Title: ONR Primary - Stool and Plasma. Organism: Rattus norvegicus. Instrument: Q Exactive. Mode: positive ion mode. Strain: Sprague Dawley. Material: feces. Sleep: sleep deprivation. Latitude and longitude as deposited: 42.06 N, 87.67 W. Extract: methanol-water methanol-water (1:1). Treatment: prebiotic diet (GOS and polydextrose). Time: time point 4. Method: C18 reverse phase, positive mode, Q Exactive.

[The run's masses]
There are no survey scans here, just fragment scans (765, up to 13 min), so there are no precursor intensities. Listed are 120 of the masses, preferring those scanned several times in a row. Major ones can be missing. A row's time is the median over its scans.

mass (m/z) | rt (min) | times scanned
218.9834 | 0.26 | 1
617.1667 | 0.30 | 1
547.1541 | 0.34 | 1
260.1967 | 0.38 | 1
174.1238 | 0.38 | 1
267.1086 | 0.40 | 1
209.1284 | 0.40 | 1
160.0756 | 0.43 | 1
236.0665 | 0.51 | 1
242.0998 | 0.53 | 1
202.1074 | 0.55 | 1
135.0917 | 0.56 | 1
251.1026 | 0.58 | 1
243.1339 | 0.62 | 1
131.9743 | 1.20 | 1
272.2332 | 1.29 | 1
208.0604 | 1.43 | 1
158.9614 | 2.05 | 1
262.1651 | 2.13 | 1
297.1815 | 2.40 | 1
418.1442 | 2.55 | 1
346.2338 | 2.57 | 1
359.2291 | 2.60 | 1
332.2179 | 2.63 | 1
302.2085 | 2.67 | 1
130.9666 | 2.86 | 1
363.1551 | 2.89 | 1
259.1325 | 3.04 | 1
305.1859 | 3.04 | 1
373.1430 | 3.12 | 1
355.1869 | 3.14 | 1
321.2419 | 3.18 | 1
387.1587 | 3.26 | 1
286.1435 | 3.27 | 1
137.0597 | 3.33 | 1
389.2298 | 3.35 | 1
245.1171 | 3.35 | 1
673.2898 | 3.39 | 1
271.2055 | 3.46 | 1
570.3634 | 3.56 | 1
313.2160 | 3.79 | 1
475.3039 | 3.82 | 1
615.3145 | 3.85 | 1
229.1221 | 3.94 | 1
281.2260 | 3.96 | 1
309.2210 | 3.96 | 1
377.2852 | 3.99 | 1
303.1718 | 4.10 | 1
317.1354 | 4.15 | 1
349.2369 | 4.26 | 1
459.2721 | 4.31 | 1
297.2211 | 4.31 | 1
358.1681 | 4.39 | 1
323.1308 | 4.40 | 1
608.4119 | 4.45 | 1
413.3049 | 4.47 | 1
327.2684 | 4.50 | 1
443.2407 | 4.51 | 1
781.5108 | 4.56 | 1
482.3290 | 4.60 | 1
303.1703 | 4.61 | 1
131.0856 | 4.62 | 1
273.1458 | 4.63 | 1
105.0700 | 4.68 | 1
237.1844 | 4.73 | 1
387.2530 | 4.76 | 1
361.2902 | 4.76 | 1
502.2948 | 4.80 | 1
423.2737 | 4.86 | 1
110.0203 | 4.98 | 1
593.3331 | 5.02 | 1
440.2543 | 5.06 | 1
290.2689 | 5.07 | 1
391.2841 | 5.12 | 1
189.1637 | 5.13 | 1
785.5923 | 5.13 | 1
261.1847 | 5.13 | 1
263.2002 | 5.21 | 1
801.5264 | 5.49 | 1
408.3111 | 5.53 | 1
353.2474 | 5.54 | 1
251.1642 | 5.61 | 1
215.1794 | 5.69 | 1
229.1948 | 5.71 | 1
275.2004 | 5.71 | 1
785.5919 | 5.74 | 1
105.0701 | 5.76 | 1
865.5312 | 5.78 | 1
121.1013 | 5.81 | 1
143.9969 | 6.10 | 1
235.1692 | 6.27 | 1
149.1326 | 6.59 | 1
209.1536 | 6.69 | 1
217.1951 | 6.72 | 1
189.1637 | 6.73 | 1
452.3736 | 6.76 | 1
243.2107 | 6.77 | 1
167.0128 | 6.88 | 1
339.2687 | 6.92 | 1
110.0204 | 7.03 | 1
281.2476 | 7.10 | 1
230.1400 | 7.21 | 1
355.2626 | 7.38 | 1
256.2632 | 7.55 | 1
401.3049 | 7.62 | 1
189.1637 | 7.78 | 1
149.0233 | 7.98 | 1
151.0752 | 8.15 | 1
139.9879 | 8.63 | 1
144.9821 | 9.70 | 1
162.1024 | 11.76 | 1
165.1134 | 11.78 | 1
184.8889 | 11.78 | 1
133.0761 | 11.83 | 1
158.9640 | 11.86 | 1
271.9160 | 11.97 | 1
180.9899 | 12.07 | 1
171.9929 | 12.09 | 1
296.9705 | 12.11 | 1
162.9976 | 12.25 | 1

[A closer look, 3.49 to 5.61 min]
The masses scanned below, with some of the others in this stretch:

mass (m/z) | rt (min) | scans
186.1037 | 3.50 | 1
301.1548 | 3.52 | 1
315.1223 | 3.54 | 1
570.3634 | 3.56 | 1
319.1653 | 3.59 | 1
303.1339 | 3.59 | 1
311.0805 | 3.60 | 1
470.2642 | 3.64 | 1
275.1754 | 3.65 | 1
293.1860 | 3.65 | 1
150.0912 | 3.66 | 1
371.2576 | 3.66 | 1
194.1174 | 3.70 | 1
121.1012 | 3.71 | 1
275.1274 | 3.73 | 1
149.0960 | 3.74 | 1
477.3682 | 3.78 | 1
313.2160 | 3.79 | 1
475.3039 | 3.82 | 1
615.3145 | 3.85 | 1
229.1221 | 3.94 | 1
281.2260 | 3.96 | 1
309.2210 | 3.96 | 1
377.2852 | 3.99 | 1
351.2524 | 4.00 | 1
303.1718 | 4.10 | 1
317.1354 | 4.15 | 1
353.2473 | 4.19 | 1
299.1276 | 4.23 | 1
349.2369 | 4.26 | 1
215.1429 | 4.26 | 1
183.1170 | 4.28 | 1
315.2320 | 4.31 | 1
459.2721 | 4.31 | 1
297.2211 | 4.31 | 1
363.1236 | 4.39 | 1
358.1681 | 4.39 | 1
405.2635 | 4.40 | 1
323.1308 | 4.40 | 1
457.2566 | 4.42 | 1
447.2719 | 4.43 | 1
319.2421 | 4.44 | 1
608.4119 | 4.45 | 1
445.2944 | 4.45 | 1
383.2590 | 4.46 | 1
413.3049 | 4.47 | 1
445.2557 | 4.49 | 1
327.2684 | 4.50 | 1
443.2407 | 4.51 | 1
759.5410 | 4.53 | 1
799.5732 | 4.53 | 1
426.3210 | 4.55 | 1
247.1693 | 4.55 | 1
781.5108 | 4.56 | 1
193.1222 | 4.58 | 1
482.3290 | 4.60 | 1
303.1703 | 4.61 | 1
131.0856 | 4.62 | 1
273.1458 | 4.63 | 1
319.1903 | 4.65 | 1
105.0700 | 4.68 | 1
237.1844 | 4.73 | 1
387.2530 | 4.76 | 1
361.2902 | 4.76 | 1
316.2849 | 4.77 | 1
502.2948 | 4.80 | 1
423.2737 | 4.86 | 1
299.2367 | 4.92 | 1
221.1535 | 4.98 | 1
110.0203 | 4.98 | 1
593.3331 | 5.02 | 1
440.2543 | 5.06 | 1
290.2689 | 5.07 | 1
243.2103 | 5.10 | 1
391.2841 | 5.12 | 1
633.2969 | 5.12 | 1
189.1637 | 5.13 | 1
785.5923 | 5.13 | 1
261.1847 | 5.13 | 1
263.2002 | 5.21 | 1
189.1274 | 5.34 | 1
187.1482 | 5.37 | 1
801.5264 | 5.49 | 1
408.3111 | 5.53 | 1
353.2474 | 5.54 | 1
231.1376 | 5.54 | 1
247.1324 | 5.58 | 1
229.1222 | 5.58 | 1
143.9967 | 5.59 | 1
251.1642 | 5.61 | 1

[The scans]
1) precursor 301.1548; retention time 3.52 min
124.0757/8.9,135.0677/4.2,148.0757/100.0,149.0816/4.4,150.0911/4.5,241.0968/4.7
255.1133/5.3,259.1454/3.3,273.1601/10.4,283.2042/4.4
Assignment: Ion formula C17H21N2O3+; adduct and structure open.
Peaks:
124.0757 = C7H10NO+
148.0757 = C9H10NO+
150.0911 = C9H12NO+
241.0968 = C14H13N2O2+ loss of C3H8O
255.1133 = C15H15N2O2+ loss of C2H6O
273.1601 = C16H21N2O2+ loss of CO

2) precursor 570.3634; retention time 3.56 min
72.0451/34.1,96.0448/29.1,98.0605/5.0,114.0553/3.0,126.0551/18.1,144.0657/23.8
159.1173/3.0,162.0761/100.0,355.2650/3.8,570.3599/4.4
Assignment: Ion C30H52NO9+, likely [M+H]+ of C30H51NO9; structure open. Likely class: Steroids and steroid derivatives.
Peaks:
72.0451 = C3H6NO+
96.0448 = C5H6NO+
98.0605 = C5H8NO+
126.0551 = C6H8NO2+
144.0657 = C6H10NO3+
162.0761 = C6H12NO4+
570.3599 = C30H52NO9+ (precursor)

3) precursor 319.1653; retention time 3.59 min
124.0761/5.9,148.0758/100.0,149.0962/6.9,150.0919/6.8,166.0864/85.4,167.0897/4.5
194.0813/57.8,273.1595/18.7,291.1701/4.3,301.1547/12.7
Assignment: Ion C17H23N2O4+, likely [M+H]+ of C17H22N2O4; structure open.
Peaks:
124.0761 = C7H10NO+
148.0758 = C9H10NO+
149.0962 = C10H13O+
150.0919 = C9H12NO+
166.0864 = C9H12NO2+
194.0813 = C10H12NO3+
273.1595 = C16H21N2O2+ loss of CH2O2
291.1701 = C16H23N2O3+ loss of CO
301.1547 = C17H21N2O3+ loss of H2O

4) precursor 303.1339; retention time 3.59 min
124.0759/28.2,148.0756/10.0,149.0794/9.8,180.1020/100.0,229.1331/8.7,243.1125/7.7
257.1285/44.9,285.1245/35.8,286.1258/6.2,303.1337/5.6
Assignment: Ion C16H19N2O4+, likely [M+H]+ of C16H18N2O4; structure open.
Ranked candidates for C16H18N2O4 [M+H]+:
C=CC1=C(C)C(=CC2=C(C)C(CCC(=O)O)C(=O)N2)NC1=O: 17%
not listed: 83%
Peaks:
124.0759 = C7H10NO+
148.0756 = C9H10NO+
180.1020 = C10H14NO2+
229.1331 = C14H17N2O+ loss of C2H2O3
243.1125 = C14H15N2O2+ loss of C2H4O2
257.1285 = C15H17N2O2+ loss of CH2O2
285.1245 = C16H17N2O3+ loss of H2O
303.1337 = C16H19N2O4+ (precursor)

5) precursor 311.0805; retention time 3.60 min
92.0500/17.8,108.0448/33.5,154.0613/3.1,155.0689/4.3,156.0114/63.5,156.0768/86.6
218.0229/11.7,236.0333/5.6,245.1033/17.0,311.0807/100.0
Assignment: Putatively Sulfadimethoxine (C12H14N4O4S, [M+H]+): COc1cc(NS(=O)(=O)c2ccc(N)cc2)nc(OC)n1 Ambiguous: Sulfadoxine (COc1ncnc(NS(=O)(=O)c2ccc(N)cc2)c1OC) fits too. Compound class: Benzenoids / Benzene and substituted derivatives.
Peaks:
92.0500 = C6H6N+
108.0448 = C6H6NO+
154.0613 = C6H8N3O2+
156.0114 = C6H6NO2S+
156.0768 = C6H10N3O2+
218.0229 = C6H8N3O4S+ loss of C6H7N
245.1033 = C12H13N4O2+ loss of H2O2S
311.0807 = C12H15N4O4S+ (precursor)

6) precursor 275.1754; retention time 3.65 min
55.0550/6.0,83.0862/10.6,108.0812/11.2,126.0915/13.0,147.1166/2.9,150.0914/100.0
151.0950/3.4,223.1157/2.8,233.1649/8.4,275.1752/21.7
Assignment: Ion C16H23N2O2+, likely [M+H]+ of C16H22N2O2; structure open.
Peaks:
55.0550 = C4H7+
83.0862 = C6H11+
108.0812 = C7H10N+
126.0915 = C7H12NO+
150.0914 = C9H12NO+
233.1649 = C14H21N2O+ loss of C2H2O
275.1752 = C16H23N2O2+ (precursor)

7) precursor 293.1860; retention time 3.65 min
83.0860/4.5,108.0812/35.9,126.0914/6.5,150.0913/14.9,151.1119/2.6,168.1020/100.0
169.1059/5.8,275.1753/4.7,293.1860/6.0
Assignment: Ion formula C16H25N2O3+; adduct and structure open.
Peaks:
83.0860 = C6H11+
108.0812 = C7H10N+
126.0914 = C7H12NO+
150.0913 = C9H12NO+
168.1020 = C9H14NO2+
275.1753 = C16H23N2O2+ loss of H2O
293.1860 = C16H25N2O3+ (precursor)

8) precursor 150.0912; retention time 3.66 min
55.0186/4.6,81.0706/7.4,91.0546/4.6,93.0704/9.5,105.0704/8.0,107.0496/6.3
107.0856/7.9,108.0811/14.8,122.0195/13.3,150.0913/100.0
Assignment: Ion formula C9H12NO+; adduct and structure open.
Peaks:
55.0186 = C3H3O+ loss of C6H9N
81.0706 = C6H9+ loss of C3H3NO
91.0546 = C7H7+ loss of C2H5NO
93.0704 = C7H9+ loss of C2H3NO
105.0704 = C8H9+ loss of CH3NO
107.0496 = C7H7O+ loss of C2H5N
107.0856 = C8H11+ loss of HNCO
108.0811 = C7H10N+ loss of C2H2O
150.0913 = C9H12NO+ (precursor)

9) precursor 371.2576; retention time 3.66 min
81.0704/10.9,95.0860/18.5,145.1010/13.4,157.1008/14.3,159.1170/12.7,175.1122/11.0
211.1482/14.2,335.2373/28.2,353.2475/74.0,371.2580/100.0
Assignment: Ion formula C24H35O3+; adduct and structure open. Likely class: Steroids and steroid derivatives.
Peaks:
81.0704 = C6H9+
95.0860 = C7H11+
145.1010 = C11H13+
157.1008 = C12H13+
159.1170 = C12H15+
175.1122 = C12H15O+
211.1482 = C16H19+
335.2373 = C24H31O+ loss of 2 H2O
353.2475 = C24H33O2+ loss of H2O
371.2580 = C24H35O3+ (precursor)

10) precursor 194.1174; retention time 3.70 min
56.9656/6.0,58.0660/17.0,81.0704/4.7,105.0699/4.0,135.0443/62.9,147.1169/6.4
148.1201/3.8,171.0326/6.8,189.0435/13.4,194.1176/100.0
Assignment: Ion formula C11H16NO2+; adduct and structure open.
Ranked candidates for C11H16NO2 [M]+:
(4-carboxyphenyl)methyl-trimethylazanium, C[N+](C)(C)Cc1ccc(C(=O)O)cc1: 25%
(3-carboxyphenyl)methyl-trimethylazanium, C[N+](C)(C)Cc1cccc(C(=O)O)c1: 13%
not listed: 62%
Peaks:
58.0660 = C3H8N+
81.0704 = C6H9+
105.0699 = C8H9+ loss of C3H7NO2
135.0443 = C8H7O2+ loss of C3H9N
194.1176 = C11H16NO2+ (precursor)

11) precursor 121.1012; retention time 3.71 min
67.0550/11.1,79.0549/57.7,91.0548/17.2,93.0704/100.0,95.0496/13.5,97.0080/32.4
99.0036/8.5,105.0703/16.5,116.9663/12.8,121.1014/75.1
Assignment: Ion formula C9H13+; adduct and structure open.
Peaks:
67.0550 = C5H7+ loss of C4H6
79.0549 = C6H7+ loss of C3H6
91.0548 = C7H7+ loss of C2H6
93.0704 = C7H9+ loss of C2H4
105.0703 = C8H9+ loss of CH4
121.1014 = C9H13+ (precursor)

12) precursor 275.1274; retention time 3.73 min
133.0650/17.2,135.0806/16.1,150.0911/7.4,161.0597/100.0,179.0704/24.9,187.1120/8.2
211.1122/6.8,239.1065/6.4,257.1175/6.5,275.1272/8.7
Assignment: Ion formula C16H19O4+; adduct and structure open.
Peaks:
133.0650 = C9H9O+
135.0806 = C9H11O+
161.0597 = C10H9O2+
179.0704 = C10H11O3+ loss of C6H8O
187.1120 = C13H15O+ loss of C3H4O3
211.1122 = C15H15O+ loss of CH2O2 + H2O
239.1065 = C16H15O2+ loss of 2 H2O
257.1175 = C16H17O3+ loss of H2O
275.1272 = C16H19O4+ (precursor)

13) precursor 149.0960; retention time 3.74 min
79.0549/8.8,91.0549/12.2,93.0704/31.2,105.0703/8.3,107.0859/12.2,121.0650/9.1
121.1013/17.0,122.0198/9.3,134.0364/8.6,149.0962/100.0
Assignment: Ion formula C10H13O+; adduct and structure open.
Peaks:
79.0549 = C6H7+ loss of C4H6O
91.0549 = C7H7+ loss of C3H6O
93.0704 = C7H9+ loss of C3H4O
105.0703 = C8H9+ loss of C2H4O
107.0859 = C8H11+ loss of C2H2O
121.0650 = C8H9O+ loss of C2H4
121.1013 = C9H13+ loss of CO
149.0962 = C10H13O+ (precursor)

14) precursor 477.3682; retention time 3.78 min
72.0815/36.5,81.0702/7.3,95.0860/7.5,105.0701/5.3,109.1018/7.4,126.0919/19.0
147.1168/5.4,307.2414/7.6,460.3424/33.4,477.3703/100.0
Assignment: Ion formula C28H49N2O4+; adduct and structure open. Likely class: Steroids and steroid derivatives.
Peaks:
72.0815 = C4H10N+
81.0702 = C6H9+
95.0860 = C7H11+
105.0701 = C8H9+
109.1018 = C8H13+
126.0919 = C7H12NO+
147.1168 = C11H15+
460.3424 = C28H46NO4+ loss of NH3
477.3703 = C28H49N2O4+ (precursor)

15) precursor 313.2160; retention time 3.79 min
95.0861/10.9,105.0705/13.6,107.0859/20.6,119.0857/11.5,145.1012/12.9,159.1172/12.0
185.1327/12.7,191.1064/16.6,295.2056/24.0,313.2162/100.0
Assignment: Ion formula C21H29O2+; adduct and structure open.
Ranked candidates:
Alfadolone, CC12CC(=O)C3C(CCC4CC(O)CCC43C)C1CCC2C(=O)CO as [M+H-2H2O]+: 8%
dydrogesterone, CC(=O)C1CCC2C3C=CC4=CC(=O)CCC4(C)C3CCC12C as [M+H]+: 4%
not listed: 88%
Peaks:
95.0861 = C7H11+
105.0705 = C8H9+
107.0859 = C8H11+
119.0857 = C9H11+
145.1012 = C11H13+
159.1172 = C12H15+
185.1327 = C14H17+
191.1064 = C12H15O2+
295.2056 = C21H27O+ loss of H2O
313.2162 = C21H29O2+ (precursor)

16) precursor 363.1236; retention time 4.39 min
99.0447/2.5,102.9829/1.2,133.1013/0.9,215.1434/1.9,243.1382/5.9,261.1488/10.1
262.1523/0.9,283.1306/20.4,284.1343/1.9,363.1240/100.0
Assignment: Ion C17H24NaO5S+, likely [M+Na]+ of C17H24O5S; structure open. This ion alone may not settle the call.
Peaks:
99.0447 = C5H7O2+
102.9829 = CH4NaO2S+
133.1013 = C10H13+
215.1434 = C15H19O+
243.1382 = C16H19O2+
261.1488 = C16H21O3+
283.1306 = C16H20NaO3+ loss of CH4O2S
363.1240 = C17H24NaO5S+ (precursor)

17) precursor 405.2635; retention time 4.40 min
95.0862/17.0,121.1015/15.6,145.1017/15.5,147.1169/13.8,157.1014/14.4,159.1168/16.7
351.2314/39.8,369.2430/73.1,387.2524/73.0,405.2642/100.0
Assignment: Ion C24H37O5+, likely [M+H]+ of C24H36O5; structure open. Likely class: Steroids and steroid derivatives.
Peaks:
95.0862 = C7H11+
121.1015 = C9H13+
145.1017 = C11H13+
147.1169 = C11H15+
157.1014 = C12H13+
159.1168 = C12H15+
369.2430 = C24H33O3+ loss of 2 H2O
405.2642 = C24H37O5+ (precursor)

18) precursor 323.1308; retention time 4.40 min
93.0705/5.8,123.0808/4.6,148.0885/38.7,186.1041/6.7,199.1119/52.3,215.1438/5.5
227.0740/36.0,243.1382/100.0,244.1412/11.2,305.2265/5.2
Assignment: Candidate ion formulas, none certain: C17H23O4S+, score 0.79. Top candidate: [M+H]+ of C17H22O4S. Assuming C17H23O4S+: assigned ions: 243.1382 C16H19O2+, 227.0740 C11H15O3S+, 215.1438 C15H19O+, 199.1119 C14H15O+, 123.0808 C8H11O+, 93.0705 C7H9+. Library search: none.

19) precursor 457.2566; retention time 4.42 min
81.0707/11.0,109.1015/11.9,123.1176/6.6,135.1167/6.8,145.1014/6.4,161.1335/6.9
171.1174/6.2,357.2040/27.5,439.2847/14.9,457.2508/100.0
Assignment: By mass alone: 171.1174 C13H15+, 145.1014 C11H13+, 135.1167 C10H15+, 123.1176 C9H15+, 109.1015 C8H13+. Formula: undetermined. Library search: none.

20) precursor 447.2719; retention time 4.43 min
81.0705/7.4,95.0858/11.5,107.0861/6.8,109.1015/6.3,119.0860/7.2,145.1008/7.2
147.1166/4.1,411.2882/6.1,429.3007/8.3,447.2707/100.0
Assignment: Ion C24H40NaO6+, likely [M+Na]+ of C24H40O6; structure open.
Peaks:
81.0705 = C6H9+
95.0858 = C7H11+
107.0861 = C8H11+
109.1015 = C8H13+
119.0860 = C9H11+
145.1008 = C11H13+
147.1166 = C11H15+
447.2707 = C24H40NaO6+ (precursor)

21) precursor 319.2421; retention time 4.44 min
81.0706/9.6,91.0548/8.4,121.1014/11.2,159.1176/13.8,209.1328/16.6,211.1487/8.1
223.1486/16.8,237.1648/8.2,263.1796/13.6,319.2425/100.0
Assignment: Ion formula probably C24H31+.
Peaks:
81.0706 = C6H9+
91.0548 = C7H7+
121.1014 = C9H13+
159.1176 = C12H15+
209.1328 = C16H17+
211.1487 = C16H19+
223.1486 = C17H19+ loss of C7H12
237.1648 = C18H21+ loss of C6H10
263.1796 = C20H23+ loss of C4H8
319.2425 = C24H31+ (precursor)

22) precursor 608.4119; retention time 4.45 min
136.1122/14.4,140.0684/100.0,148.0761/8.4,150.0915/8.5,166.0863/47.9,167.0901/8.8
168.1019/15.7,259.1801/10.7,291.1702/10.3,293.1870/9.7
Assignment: By mass alone: 150.0915 C9H12NO+, 136.1122 C9H14N+. Formula: undetermined. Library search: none.

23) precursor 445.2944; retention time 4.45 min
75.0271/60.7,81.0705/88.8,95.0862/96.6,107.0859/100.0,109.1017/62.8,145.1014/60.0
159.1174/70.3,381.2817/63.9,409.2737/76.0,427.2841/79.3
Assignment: Ion formula C27H41O5+; adduct and structure open. This scan alone may not settle the call.
Peaks:
81.0705 = C6H9+
95.0862 = C7H11+
107.0859 = C8H11+
109.1017 = C8H13+
145.1014 = C11H13+
159.1174 = C12H15+
409.2737 = C27H37O3+ loss of 2 H2O
427.2841 = C27H39O4+ loss of H2O

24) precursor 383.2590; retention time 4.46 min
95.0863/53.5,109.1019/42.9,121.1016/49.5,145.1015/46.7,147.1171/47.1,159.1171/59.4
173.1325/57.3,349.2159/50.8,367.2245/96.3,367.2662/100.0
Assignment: Ion formula probably C25H35O3+.
Peaks:
95.0863 = C7H11+
109.1019 = C8H13+
121.1016 = C9H13+
145.1015 = C11H13+
147.1171 = C11H15+
159.1171 = C12H15+
173.1325 = C13H17+
349.2159 = C24H29O2+

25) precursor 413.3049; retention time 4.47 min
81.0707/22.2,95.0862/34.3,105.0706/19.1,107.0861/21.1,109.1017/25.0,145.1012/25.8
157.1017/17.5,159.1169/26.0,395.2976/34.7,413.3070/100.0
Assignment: Ion formula C27H41O3+; adduct and structure open. Likely class: Steroids and steroid derivatives.
Peaks:
81.0707 = C6H9+
95.0862 = C7H11+
105.0706 = C8H9+
107.0861 = C8H11+
109.1017 = C8H13+
145.1012 = C11H13+
157.1017 = C12H13+
159.1169 = C12H15+
413.3070 = C27H41O3+ (precursor)

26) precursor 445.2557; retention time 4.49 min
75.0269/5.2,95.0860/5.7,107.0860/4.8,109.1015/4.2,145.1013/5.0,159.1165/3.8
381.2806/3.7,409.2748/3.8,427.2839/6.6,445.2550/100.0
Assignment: Ion formula probably C24H38NaO6+.
Peaks:
95.0860 = C7H11+
107.0860 = C8H11+
109.1015 = C8H13+
145.1013 = C11H13+
159.1165 = C12H15+
445.2550 = C24H38NaO6+ (precursor)

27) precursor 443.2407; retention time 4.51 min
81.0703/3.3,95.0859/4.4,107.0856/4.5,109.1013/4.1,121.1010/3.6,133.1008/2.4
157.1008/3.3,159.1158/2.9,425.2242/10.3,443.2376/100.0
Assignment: By mass alone: 121.1010 C9H13+, 109.1013 C8H13+, 107.0856 C8H11+, 95.0859 C7H11+, 81.0703 C6H9+. Formula: undetermined. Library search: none.

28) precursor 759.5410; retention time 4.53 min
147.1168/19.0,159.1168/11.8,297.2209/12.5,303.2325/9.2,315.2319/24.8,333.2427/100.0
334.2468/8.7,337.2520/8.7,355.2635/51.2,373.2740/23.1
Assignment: Candidate ion formulas, none certain: C45H75O9+, score 0.83. Top candidate: [M+H]+ of C45H74O9. Assuming C45H75O9+: assigned product ions: 373.2740 C24H37O3+, 355.2635 C24H35O2+, 333.2427 C21H33O3+, 315.2319 C21H31O2+, 303.2325 C20H31O2+, 297.2209 C21H29O+, 159.1168 C12H15+, 147.1168 C11H15+. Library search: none.

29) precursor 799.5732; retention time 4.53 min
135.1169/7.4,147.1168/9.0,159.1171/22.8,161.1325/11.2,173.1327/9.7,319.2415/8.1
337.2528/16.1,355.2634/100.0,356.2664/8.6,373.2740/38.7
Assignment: Ion formula probably C48H79O9+. This ion alone may not settle the call.
Peaks:
135.1169 = C10H15+
147.1168 = C11H15+
159.1171 = C12H15+
161.1325 = C12H17+
173.1327 = C13H17+
337.2528 = C24H33O+
355.2634 = C24H35O2+
373.2740 = C24H37O3+

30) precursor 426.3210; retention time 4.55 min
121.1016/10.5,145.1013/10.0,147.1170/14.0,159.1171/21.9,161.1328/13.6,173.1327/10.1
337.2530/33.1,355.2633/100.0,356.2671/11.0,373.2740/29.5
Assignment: Likely Muricholic acid, CC(CCC(=O)O)C1CCC2C3C(O)C(O)C4CC(O)CCC4(C)C3CCC12C (C24H40O5, [M+NH4]+). Likely class: Steroids and steroid derivatives.
Ranked candidates for C24H40O5 [M+NH4]+:
Muricholic acid, CC(CCC(=O)O)C1CCC2C3C(O)C(O)C4CC(O)CCC4(C)C3CCC12C: 73%
CC(CCC(=O)O)C1CCC2C3C(O)CC4CC(O)CCC4(C)C3C(O)CC12C: 5%
not listed: 22%
Peaks:
121.1016 = C9H13+
145.1013 = C11H13+
147.1170 = C11H15+
159.1171 = C12H15+
161.1328 = C12H17+
173.1327 = C13H17+
337.2530 = C24H33O+
355.2633 = C24H35O2+
373.2740 = C24H37O3+ loss of 2 H2O + NH3

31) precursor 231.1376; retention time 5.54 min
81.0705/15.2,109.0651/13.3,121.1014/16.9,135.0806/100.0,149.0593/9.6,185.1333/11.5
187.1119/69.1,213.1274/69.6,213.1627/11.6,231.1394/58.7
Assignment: Ion formula C15H19O2+; adduct and structure open.
Peaks:
81.0705 = C6H9+
109.0651 = C7H9O+
121.1014 = C9H13+
135.0806 = C9H11O+ loss of C6H8O
149.0593 = C9H9O2+ loss of C6H10
185.1333 = C14H17+ loss of CH2O2
187.1119 = C13H15O+ loss of C2H4O
213.1274 = C15H17O+ loss of H2O
231.1394 = C15H19O2+ (precursor)

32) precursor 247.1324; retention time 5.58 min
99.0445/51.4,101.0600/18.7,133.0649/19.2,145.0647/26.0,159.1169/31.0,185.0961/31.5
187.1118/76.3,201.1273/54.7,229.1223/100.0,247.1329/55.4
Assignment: Ion formula C15H19O3+; adduct and structure open.
Peaks:
99.0445 = C5H7O2+
101.0600 = C5H9O2+
133.0649 = C9H9O+
145.0647 = C10H9O+
159.1169 = C12H15+ loss of C3H4O3
185.0961 = C13H13O+ loss of C2H6O2
187.1118 = C13H15O+ loss of C2H4O2
201.1273 = C14H17O+ loss of CH2O2
229.1223 = C15H17O2+ loss of H2O
247.1329 = C15H19O3+ (precursor)

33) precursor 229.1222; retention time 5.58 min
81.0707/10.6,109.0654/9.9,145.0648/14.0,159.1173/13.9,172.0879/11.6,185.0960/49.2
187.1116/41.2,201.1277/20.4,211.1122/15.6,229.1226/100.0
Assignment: Ion formula C15H17O2+; adduct and structure open.
Peaks:
81.0707 = C6H9+
109.0654 = C7H9O+
145.0648 = C10H9O+ loss of C5H8O
159.1173 = C12H15+ loss of C3H2O2
172.0879 = C12H12O+•
185.0960 = C13H13O+ loss of C2H4O
187.1116 = C13H15O+ loss of C2H2O
201.1277 = C14H17O+ loss of CO
211.1122 = C15H15O+ loss of H2O
229.1226 = C15H17O2+ (precursor)

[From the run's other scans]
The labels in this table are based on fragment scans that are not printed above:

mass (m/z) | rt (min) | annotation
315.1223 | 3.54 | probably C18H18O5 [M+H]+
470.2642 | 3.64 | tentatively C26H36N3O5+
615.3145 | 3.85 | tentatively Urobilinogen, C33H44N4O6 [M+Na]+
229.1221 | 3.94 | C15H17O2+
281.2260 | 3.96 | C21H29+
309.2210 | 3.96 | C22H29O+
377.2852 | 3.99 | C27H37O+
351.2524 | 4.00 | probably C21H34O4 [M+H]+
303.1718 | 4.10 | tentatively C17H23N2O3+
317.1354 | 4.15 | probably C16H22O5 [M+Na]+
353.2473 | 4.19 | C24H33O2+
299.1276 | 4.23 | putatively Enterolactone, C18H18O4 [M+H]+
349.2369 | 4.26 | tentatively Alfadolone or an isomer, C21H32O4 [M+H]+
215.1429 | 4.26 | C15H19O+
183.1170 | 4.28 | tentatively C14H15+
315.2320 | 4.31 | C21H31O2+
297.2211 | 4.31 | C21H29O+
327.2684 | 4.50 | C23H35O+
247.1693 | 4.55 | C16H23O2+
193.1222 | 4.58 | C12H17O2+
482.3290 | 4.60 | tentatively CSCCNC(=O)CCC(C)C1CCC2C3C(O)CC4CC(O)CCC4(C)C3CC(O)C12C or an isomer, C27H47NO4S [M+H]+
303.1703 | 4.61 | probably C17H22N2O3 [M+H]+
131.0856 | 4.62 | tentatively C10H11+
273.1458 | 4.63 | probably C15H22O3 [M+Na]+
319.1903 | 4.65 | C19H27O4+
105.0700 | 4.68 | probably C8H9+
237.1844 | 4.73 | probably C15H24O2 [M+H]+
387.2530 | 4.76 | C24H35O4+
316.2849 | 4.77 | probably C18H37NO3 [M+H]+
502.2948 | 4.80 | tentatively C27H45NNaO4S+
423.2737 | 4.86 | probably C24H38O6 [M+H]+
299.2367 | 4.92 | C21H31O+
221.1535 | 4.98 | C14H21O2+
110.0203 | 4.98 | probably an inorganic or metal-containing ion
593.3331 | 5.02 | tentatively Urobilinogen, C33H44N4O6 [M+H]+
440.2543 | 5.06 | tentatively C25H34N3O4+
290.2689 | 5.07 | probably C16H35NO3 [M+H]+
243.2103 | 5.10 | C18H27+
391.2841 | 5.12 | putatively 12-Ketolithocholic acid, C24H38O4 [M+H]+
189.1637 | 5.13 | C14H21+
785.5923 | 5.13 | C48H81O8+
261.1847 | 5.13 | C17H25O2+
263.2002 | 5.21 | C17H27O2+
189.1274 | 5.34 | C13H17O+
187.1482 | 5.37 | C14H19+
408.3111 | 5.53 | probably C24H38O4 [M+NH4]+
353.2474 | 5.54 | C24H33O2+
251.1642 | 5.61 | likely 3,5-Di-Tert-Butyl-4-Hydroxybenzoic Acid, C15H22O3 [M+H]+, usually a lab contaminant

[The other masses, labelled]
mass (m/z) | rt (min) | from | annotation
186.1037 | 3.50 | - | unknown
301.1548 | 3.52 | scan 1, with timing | probably [M+H-H2O]+ of the molecule that gives 319.1653 (C17H22N2O4)
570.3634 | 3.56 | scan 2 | probably C30H51NO9 [M+H]+
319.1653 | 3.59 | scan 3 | probably C17H22N2O4 [M+H]+
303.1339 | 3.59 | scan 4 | probably C16H18N2O4 [M+H]+
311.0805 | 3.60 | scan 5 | putatively Sulfadimethoxine or an isomer, C12H14N4O4S [M+H]+, often an added standard
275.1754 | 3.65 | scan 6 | probably C16H22N2O2 [M+H]+
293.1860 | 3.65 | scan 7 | C16H25N2O3+
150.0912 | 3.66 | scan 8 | C9H12NO+
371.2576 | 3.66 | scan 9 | C24H35O3+
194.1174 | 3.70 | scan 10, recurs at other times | C11H16NO2+ (perhaps background, or a peak's tail)
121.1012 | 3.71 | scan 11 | C9H13+
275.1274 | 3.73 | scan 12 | C16H19O4+
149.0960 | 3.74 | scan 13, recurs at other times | C10H13O+ (perhaps background, or a peak's tail)
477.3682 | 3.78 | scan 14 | C28H49N2O4+
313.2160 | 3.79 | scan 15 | C21H29O2+
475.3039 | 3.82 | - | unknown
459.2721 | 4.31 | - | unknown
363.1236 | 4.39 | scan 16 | probably C17H24O5S [M+Na]+
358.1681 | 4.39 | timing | probably [M+NH4]+ of the molecule that gives 363.1236 (C17H24O5S)
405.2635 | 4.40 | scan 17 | probably C24H36O5 [M+H]+
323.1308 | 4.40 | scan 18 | unknown
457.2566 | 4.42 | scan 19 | unknown
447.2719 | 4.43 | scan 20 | probably C24H40O6 [M+Na]+
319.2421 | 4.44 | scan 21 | tentatively C24H31+
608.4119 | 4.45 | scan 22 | unknown
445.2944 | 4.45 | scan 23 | probably C27H41O5+
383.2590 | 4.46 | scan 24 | tentatively C25H35O3+
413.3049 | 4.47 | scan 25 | C27H41O3+
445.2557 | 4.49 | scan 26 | tentatively C24H38NaO6+
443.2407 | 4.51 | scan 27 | unknown
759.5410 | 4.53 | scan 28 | unknown
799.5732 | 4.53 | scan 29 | tentatively C48H79O9+
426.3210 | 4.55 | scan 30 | likely Muricholic acid, C24H40O5 [M+NH4]+
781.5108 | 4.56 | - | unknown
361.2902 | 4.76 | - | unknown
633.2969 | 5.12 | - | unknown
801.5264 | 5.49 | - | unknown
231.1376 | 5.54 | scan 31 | C15H19O2+
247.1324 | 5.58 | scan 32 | C15H19O3+
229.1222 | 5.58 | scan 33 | C15H17O2+
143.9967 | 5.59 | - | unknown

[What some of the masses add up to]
- At 3.59 min, 2 masses probably come from one molecule, C17H22N2O4: 319.1653 [M+H]+ and 301.1548 [M+H-H2O]+.
- At 4.39 min, 2 masses probably come from one molecule, C17H24O5S: 363.1236 [M+Na]+ and 358.1681 [M+NH4]+.